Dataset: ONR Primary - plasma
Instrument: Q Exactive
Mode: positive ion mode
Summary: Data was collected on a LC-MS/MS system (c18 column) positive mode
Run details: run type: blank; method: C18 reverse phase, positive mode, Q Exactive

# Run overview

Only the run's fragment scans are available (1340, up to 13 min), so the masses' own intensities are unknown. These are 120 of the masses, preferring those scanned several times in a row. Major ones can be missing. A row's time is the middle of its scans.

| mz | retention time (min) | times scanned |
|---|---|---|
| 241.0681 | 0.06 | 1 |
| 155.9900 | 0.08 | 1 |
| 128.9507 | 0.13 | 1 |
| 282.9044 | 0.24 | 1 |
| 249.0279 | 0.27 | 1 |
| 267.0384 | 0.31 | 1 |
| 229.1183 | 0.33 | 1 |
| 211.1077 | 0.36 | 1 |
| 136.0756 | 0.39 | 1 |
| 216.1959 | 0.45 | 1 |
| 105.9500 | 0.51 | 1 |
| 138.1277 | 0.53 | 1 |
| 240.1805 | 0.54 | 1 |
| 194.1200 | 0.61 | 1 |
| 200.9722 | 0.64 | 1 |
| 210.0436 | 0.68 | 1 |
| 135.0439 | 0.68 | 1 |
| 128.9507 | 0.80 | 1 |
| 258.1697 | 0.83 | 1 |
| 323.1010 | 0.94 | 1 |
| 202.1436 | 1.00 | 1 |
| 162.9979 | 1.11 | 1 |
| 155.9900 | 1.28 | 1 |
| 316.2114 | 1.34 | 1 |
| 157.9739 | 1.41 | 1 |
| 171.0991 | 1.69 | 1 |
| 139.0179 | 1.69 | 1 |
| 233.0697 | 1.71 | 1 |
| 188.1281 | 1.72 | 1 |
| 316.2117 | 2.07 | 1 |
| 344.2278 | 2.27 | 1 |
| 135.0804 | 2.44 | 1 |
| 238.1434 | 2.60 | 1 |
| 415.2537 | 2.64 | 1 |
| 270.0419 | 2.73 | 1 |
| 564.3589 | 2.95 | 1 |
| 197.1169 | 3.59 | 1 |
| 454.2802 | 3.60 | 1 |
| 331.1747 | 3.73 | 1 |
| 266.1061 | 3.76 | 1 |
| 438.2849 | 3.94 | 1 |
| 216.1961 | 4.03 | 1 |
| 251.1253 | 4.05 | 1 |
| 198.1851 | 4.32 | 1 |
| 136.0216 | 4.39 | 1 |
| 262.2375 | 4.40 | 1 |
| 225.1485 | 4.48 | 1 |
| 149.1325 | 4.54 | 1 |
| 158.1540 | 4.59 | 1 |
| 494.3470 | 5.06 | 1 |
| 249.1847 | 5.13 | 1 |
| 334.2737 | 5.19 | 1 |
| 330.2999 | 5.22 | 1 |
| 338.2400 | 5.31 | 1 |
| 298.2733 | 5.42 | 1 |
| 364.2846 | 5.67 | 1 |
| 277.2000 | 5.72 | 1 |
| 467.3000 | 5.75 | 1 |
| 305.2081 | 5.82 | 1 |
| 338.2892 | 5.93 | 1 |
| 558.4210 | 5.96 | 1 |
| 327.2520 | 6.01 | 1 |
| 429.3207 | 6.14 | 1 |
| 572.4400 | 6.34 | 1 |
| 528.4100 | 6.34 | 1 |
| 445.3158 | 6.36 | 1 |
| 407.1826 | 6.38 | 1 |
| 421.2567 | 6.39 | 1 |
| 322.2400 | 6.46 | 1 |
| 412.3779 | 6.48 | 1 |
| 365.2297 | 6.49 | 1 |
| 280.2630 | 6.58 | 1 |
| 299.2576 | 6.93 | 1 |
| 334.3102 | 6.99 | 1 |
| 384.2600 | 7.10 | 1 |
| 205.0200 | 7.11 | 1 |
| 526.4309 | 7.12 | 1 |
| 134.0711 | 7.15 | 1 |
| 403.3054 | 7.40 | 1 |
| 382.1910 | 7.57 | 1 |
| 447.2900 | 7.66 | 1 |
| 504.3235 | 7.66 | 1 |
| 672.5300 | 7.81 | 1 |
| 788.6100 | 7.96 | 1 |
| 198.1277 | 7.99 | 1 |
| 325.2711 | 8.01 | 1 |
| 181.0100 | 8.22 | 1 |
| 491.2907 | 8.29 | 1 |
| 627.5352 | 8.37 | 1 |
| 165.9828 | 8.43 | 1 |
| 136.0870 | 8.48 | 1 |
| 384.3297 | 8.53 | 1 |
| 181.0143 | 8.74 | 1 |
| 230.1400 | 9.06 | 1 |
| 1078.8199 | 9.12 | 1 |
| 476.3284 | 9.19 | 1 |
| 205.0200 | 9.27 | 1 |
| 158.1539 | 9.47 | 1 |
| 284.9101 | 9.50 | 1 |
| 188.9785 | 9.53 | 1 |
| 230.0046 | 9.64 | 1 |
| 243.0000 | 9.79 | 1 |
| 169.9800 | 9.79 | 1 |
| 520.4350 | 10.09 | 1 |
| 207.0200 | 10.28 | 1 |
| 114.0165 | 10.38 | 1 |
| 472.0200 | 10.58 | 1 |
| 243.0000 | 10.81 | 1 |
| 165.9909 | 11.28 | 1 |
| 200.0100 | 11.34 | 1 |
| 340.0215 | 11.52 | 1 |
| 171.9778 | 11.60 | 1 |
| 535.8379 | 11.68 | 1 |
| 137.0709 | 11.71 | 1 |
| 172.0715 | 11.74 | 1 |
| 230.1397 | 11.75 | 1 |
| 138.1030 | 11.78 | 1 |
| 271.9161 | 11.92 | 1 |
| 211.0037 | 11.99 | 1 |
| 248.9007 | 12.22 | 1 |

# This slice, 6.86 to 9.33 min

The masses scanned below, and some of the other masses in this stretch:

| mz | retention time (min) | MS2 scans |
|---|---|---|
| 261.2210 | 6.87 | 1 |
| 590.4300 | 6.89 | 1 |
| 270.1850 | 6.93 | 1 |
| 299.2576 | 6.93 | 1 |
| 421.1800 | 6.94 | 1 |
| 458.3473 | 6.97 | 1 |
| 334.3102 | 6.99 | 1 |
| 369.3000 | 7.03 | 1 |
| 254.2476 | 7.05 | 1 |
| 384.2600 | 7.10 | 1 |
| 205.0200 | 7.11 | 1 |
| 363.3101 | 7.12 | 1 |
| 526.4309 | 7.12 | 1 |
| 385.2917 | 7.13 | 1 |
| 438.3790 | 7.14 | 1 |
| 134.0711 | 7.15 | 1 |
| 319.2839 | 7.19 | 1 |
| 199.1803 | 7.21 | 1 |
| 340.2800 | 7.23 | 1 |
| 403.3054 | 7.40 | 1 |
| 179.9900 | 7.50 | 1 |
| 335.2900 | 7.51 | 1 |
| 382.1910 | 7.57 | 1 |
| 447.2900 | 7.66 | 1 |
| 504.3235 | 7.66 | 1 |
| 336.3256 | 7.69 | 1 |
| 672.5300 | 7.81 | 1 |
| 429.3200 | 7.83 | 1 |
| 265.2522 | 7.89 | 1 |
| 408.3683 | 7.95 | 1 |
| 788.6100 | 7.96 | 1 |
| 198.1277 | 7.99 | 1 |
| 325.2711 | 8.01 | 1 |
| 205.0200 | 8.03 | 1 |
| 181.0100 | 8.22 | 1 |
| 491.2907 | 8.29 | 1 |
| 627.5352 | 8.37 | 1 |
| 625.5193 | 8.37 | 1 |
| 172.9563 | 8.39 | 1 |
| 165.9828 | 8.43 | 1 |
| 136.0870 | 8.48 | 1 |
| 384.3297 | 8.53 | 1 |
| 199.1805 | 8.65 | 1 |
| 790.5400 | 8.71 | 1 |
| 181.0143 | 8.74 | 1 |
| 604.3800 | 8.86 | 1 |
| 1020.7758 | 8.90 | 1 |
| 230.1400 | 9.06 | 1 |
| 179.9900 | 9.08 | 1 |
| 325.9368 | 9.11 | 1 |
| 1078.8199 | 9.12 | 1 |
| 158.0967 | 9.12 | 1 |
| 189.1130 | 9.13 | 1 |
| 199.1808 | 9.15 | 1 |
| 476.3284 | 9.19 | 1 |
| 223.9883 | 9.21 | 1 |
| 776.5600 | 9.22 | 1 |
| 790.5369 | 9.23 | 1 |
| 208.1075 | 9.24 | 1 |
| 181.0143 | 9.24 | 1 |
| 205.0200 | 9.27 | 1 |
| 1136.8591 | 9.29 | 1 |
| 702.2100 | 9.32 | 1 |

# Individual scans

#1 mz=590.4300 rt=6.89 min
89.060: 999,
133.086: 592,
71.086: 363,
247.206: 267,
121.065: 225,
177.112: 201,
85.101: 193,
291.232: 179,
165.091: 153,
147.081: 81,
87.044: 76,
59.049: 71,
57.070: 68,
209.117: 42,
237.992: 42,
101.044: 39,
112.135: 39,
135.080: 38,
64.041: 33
Likely formula C31H56O9 ([M+NH4]+, ion C31H60NO9+). (p = 0.97).
Candidates for C31H56O9 [M+NH4]+, with the chance of each: CCCCCCCCCc1ccc(OCCOCCOCCOCCOCCOCCOCCOCCO)cc1, p=0.42; CCCCCCC(C)(C)c1ccc(OCCOCCOCCOCCOCCOCCOCCOCCO)cc1, p=0.07; CCC(C)CCC(CC)c1ccc(OCCOCCOCCOCCOCCOCCOCCOCCO)cc1, p=0.03; not listed, p=0.48
Peaks: 57.070 C4H9+; 59.049 C3H7O+; 71.086 C5H11+; 85.101 C6H13+; 87.044 C4H7O2+; 121.065 C8H9O+; 147.081 C10H11O+; 165.091 C10H13O2+; 209.117 C12H17O3+; 247.206 C17H27O+; 291.232 C19H31O2+

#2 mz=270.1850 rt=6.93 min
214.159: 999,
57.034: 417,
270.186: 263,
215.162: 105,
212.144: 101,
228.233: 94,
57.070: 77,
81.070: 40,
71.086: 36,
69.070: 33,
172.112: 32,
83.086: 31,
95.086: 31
Likely formula C18H23NO ([M+H]+, ion C18H24NO+). (p = 0.94).
Peaks: 57.034 C3H5O+; 57.070 C4H9+; 81.070 C6H9+; 212.144 C15H18N+; 214.159 C15H20N+; 270.186 C18H24NO+ precursor

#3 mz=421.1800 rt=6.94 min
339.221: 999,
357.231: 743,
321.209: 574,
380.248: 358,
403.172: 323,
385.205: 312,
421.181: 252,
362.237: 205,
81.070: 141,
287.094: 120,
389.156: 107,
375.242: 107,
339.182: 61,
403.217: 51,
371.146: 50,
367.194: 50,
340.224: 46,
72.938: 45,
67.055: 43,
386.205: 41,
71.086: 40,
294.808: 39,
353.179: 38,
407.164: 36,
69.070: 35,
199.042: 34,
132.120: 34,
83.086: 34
Precursor loses HCl to 385.205. Small ions: 81.070 C6H9+. Formula: undetermined. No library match.

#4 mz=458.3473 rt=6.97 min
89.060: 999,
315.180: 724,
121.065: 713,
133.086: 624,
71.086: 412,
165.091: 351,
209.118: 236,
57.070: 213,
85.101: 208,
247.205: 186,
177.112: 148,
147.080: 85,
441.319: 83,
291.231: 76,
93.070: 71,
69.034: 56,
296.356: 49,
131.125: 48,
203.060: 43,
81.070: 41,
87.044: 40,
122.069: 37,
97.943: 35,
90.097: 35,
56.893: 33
Composition C25H48NO6+; not identified further. (p = 1.00). Class: Benzene and substituted derivatives.
Peaks: 57.070 C4H9+; 69.034 C4H5O+; 71.086 C5H11+; 81.070 C6H9+; 85.101 C6H13+; 93.070 C7H9+; 121.065 C8H9O+; 147.080 C10H11O+; 165.091 C10H13O2+; 209.118 C12H17O3+; 247.205 C17H27O+; 315.180 C16H27O6+; 441.319 C25H45O6+

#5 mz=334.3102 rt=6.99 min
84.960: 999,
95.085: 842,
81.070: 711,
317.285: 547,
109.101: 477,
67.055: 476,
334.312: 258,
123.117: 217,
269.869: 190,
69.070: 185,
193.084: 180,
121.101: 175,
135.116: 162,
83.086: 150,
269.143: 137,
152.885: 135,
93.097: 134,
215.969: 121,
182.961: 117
Composition C22H40NO+; not identified further. (p = 0.99).
Peaks: 67.055 C5H7+; 69.070 C5H9+; 81.070 C6H9+; 83.086 C6H11+; 95.085 C7H11+; 109.101 C8H13+; 121.101 C9H13+; 123.117 C9H15+; 135.116 C10H15+; 317.285 C22H37O+; 334.312 C22H40NO+ precursor

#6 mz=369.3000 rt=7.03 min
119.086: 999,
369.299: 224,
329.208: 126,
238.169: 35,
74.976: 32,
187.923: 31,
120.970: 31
Likely formula C22H40O4 ([M+H]+, ion C22H41O4+). This scan alone may not settle the call. (p = 0.71).
Candidates for C22H40O4 [M+H]+, with the chance of each: [(3S)-2-oxooxolan-3-yl] octadecanoate, CCCCCCCCCCCCCCCCCC(=O)OC1CCOC1=O, p=0.22; not listed, p=0.78
Peaks: 119.086 C9H11+; 369.299 C22H41O4+ precursor

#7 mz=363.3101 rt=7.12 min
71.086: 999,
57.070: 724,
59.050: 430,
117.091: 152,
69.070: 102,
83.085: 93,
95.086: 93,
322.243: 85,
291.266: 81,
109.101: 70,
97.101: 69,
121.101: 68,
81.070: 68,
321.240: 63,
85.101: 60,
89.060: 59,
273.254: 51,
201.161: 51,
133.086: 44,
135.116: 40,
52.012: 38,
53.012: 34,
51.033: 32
Likely formula C20H42O5 ([M+H]+, ion C20H43O5+). (p = 0.94). Class: Organooxygen compounds.
Candidates for C20H42O5 [M+H]+, with the chance of each: CCCCC(CC)COCC(C)OCC(C)OCC(C)OCC(C)O, p=0.16; CCCCCCCCOCC(C)OCC(C)OCC(C)OCC(C)O, p=0.14; 3,6,9,12-Tetraoxatetracosan-1-ol, CCCCCCCCCCCCOCCOCCOCCOCCO, p=0.07; 2-[2-[2-(2-octoxypropoxy)propoxy]propoxy]propan-1-ol, CCCCCCCCOC(C)COC(C)COC(C)COC(C)CO, p=0.04; CCCCC(CC)COC(C)COC(C)COC(C)COC(C)CO, p=0.03; not listed, p=0.56
Peaks: 57.070 C4H9+; 59.050 C3H7O+; 69.070 C5H9+; 71.086 C5H11+; 81.070 C6H9+; 83.085 C6H11+; 85.101 C6H13+; 95.086 C7H11+; 97.101 C7H13+; 109.101 C8H13+; 117.091 C6H13O2+; 121.101 C9H13+

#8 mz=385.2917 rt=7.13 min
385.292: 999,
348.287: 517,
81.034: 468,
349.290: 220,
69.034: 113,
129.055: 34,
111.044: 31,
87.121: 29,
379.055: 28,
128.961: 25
Appears at about the same time as scan 7, and the two masses fit one molecule, C20H42O5, as [M+H]+ there and [M+Na]+ here. That would make the ion C20H42NaO5+.
Peaks: 69.034 C4H5O+; 81.034 C5H5O+; 111.044 C6H7O2+; 129.055 C6H9O3+; 385.292 C20H42NaO5+ precursor

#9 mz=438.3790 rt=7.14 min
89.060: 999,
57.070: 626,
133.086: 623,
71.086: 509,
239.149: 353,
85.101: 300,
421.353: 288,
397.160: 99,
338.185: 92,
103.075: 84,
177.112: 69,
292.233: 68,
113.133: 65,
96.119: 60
Likely formula C23H48O6 ([M+NH4]+, ion C23H52NO6+). (p = 0.97). Class: Organooxygen compounds.
Peaks: 57.070 C4H9+; 71.086 C5H11+; 85.101 C6H13+; 103.075 C5H11O2+; 113.133 C8H17+; 239.149 C10H23O6+; 421.353 C23H49O6+

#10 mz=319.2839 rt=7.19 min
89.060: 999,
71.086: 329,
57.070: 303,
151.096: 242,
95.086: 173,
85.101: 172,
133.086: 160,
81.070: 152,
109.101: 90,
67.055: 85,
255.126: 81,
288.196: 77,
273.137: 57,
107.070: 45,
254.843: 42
Tentative: Triethylene Glycol Monododecyl Ether (C18H38O4, [M+H]+), CCCCCCCCCCCCOCCOCCOCCO, or a close isomer. Branching and double-bond position are not determined by this spectrum.
Peaks: 57.070 C4H9+; 71.086 C5H11+; 85.101 C6H13+; 107.070 C4H11O3+; 151.096 C6H15O4+

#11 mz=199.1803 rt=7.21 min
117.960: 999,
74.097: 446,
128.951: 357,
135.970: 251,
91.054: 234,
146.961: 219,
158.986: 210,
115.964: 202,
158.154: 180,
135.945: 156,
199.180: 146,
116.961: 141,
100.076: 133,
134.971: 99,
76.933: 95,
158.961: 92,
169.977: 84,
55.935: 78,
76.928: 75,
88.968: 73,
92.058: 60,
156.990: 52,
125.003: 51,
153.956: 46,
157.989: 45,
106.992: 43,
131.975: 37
Ion formula probably C11H23N2O+. Much of the strong signal is not assigned to this ion.

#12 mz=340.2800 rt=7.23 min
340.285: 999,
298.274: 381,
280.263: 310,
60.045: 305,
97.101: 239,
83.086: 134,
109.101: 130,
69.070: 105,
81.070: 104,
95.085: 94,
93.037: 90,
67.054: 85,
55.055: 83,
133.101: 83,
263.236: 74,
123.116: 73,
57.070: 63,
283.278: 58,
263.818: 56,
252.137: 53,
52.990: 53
Small ions: 133.101 C10H13+, 123.116 C9H15+, 109.101 C8H13+, 97.101 C7H13+, 95.085 C7H11+, 83.086 C6H11+, 81.070 C6H9+, 69.070 C5H9+, 67.054 C5H7+, 60.045 C2H6NO+, 57.070 C4H9+, 55.055 C4H7+. Formula: undetermined. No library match.

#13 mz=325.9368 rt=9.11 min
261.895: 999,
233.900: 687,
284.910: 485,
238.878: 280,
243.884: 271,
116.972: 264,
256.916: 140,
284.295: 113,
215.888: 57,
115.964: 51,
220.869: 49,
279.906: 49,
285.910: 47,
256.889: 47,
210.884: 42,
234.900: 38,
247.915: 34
Reads as inorganic or metal-containing ion. (p = 0.80)

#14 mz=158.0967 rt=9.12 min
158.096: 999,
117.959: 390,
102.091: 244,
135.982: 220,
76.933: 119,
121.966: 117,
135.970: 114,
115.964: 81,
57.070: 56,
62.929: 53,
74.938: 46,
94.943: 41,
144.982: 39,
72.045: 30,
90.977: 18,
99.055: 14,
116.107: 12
Reads as inorganic or metal-containing ion. This scan alone may not settle the call. (p = 0.78)

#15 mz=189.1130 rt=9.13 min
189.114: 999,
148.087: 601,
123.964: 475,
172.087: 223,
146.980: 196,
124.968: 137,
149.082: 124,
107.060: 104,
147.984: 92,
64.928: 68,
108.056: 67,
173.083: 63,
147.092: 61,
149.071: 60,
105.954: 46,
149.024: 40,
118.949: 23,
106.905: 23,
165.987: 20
Composition C10H13N4+; not identified further. This scan alone may not settle the call. (p = 0.98).
Peaks: 107.060 C6H7N2+; 108.056 C5H6N3+; 147.092 C9H11N2+; 148.087 C8H10N3+; 149.082 C7H9N4+; 172.087 C10H10N3+; 173.083 C9H9N4+; 189.114 C10H13N4+ precursor

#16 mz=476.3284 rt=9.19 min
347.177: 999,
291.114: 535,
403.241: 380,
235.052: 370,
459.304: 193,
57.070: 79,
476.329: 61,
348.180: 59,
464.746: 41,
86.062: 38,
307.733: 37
Tentatively bis(2,4-ditert-butylphenyl) hydrogen phosphite, CC(C)(C)c1ccc(OP(O)Oc2ccc(C(C)(C)C)cc2C(C)(C)C)c(C(C)(C)C)c1 (C28H43O3P, [M+NH4]+). (p = 0.58). Class: Benzene and substituted derivatives.
Candidates for C28H43O3P [M+NH4]+, with the chance of each: bis(2,4-ditert-butylphenyl) hydrogen phosphite, CC(C)(C)c1ccc(OP(O)Oc2ccc(C(C)(C)C)cc2C(C)(C)C)c(C(C)(C)C)c1, p=0.58; not listed, p=0.42
Peaks: 57.070 C4H9+; 235.052 C12H12O3P+; 291.114 C16H20O3P+; 347.177 C20H28O3P+; 403.241 C24H36O3P+; 459.304 C28H44O3P+; 476.329 C28H47NO3P+ precursor

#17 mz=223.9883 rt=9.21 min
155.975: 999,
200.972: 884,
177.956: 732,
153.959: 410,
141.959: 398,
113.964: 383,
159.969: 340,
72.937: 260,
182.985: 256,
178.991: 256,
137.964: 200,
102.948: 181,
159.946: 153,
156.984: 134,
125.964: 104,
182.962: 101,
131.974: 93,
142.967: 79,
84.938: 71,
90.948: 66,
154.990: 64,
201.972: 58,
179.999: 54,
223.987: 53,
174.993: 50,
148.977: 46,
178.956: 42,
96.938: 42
Reads as inorganic or metal-containing ion. (p = 0.80)

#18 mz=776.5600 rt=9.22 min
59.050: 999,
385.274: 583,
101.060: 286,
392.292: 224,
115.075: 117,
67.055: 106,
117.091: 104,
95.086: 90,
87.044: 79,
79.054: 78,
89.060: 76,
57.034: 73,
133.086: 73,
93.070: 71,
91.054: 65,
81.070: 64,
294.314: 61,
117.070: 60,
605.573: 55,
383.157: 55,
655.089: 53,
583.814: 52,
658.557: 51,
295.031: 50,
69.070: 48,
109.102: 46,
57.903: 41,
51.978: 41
Ion formula probably C45H79NO7P+. (p = 0.58). Class: Glycerophospholipids.
Peaks: 57.034 C3H5O+; 59.050 C3H7O+; 67.055 C5H7+; 69.070 C5H9+; 79.054 C6H7+; 81.070 C6H9+; 87.044 C4H7O2+; 91.054 C7H7+; 93.070 C7H9+; 95.086 C7H11+; 101.060 C5H9O2+; 109.102 C8H13+; 115.075 C6H11O2+; 117.070 C9H9+; 117.091 C6H13O2+; 385.274 C25H37O3+; 392.292 C20H43NO4P+

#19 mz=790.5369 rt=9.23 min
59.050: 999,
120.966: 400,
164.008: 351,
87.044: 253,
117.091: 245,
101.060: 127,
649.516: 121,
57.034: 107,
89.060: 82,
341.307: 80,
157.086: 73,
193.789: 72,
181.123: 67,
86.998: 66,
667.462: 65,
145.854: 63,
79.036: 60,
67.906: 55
Ion formula probably C45H77NO8P+. This scan alone may not settle the call. (p = 0.77).
Peaks: 57.034 C3H5O+; 59.050 C3H7O+; 87.044 C4H7O2+; 101.060 C5H9O2+; 117.091 C6H13O2+; 157.086 C8H13O3+

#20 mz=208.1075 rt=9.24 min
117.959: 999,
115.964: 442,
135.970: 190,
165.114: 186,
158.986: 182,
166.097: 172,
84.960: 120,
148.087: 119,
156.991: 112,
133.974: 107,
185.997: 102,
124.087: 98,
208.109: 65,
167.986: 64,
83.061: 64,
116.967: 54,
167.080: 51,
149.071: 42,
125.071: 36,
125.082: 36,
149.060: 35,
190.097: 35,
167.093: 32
Ion formula probably C10H14N3O2+. Another ion of the same compound would help confirm this. Much of the strong signal is not assigned to this ion.

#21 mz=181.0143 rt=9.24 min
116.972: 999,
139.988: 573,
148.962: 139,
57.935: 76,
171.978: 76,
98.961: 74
Reads as inorganic or metal-containing ion. (p = 0.80)

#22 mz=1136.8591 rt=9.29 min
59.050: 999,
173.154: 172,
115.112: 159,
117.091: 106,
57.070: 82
Small ions: 173.154 C10H21O2+, 117.091 C6H13O2+, 115.112 C7H15O+, 59.050 C3H7O+, 57.070 C4H9+. Formula: undetermined. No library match.

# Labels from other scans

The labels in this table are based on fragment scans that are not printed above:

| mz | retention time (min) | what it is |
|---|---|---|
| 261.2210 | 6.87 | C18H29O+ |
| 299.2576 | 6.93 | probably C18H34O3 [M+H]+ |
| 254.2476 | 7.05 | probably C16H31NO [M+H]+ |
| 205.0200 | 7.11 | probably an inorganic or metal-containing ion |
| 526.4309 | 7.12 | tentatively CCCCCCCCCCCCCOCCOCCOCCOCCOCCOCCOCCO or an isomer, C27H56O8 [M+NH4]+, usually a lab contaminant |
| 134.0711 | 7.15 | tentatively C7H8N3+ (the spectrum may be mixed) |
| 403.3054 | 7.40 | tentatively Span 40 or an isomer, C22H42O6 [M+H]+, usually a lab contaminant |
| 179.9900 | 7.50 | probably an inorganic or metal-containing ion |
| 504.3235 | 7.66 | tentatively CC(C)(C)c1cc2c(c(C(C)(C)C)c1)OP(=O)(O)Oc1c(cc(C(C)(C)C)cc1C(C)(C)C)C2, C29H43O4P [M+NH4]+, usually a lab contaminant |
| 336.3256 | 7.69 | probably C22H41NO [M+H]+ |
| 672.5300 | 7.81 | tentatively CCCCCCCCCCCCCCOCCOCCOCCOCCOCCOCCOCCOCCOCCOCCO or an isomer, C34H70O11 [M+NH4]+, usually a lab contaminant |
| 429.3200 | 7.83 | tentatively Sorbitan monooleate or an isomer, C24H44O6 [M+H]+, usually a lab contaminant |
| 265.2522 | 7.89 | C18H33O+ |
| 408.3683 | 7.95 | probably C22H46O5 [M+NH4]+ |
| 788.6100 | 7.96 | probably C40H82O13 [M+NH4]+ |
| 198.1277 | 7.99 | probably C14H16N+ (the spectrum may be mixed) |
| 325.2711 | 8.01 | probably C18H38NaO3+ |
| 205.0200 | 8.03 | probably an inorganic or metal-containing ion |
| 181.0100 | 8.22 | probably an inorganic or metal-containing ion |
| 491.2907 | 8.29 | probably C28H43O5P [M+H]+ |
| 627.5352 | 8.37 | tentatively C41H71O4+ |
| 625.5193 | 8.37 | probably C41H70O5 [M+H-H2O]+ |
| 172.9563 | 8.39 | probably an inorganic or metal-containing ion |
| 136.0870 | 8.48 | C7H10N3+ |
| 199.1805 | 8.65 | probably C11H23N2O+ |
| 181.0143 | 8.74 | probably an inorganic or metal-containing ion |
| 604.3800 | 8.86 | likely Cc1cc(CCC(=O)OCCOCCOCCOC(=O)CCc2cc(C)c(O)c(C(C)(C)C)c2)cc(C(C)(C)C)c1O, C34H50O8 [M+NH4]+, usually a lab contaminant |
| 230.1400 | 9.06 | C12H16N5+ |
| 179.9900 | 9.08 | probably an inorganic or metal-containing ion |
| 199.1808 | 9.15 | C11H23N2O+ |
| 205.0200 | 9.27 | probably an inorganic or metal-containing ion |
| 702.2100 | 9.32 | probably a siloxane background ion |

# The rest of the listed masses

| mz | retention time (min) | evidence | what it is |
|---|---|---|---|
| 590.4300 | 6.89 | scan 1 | probably C31H56O9 [M+NH4]+ |
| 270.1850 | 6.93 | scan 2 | probably C18H23NO [M+H]+ |
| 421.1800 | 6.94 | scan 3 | unlabelled |
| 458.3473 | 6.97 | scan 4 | C25H48NO6+ |
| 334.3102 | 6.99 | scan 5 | C22H40NO+ |
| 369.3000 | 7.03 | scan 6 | probably C22H40O4 [M+H]+ |
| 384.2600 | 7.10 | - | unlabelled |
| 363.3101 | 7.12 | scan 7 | probably C20H42O5 [M+H]+ |
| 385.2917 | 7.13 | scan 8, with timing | probably [M+Na]+ of the molecule that gives 363.3101 (C20H42O5) |
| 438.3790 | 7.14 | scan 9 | probably C23H48O6 [M+NH4]+ |
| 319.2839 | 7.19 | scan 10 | tentatively Triethylene Glycol Monododecyl Ether or an isomer, C18H38O4 [M+H]+, usually a lab contaminant |
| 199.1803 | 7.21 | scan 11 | tentatively C11H23N2O+ (the spectrum may be mixed) |
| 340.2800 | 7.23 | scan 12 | unlabelled |
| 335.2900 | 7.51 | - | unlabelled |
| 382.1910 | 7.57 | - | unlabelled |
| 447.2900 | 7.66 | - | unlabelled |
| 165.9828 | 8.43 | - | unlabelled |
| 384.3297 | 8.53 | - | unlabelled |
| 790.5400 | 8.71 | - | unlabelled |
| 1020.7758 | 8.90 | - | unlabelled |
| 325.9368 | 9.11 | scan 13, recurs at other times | probably an inorganic or metal-containing ion (perhaps background, or a peak's tail) |
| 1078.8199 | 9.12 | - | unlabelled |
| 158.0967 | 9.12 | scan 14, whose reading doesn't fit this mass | unlabelled |
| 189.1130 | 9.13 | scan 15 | probably C10H13N4+ |
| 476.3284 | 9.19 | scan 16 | tentatively bis(2,4-ditert-butylphenyl) hydrogen phosphite, C28H43O3P [M+NH4]+, usually a lab contaminant |
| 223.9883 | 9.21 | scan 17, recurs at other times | probably an inorganic or metal-containing ion (perhaps background, or a peak's tail) |
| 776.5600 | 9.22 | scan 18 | tentatively C45H79NO7P+ |
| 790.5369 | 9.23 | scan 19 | tentatively C45H77NO8P+ |
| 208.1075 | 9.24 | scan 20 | tentatively C10H14N3O2+ (the spectrum may be mixed) |
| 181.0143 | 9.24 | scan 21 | probably an inorganic or metal-containing ion |
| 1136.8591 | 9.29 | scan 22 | unlabelled |

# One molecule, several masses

- At 7.12 min, 2 masses probably come from one molecule, C20H42O5: 363.3101 [M+H]+ and 385.2917 [M+Na]+.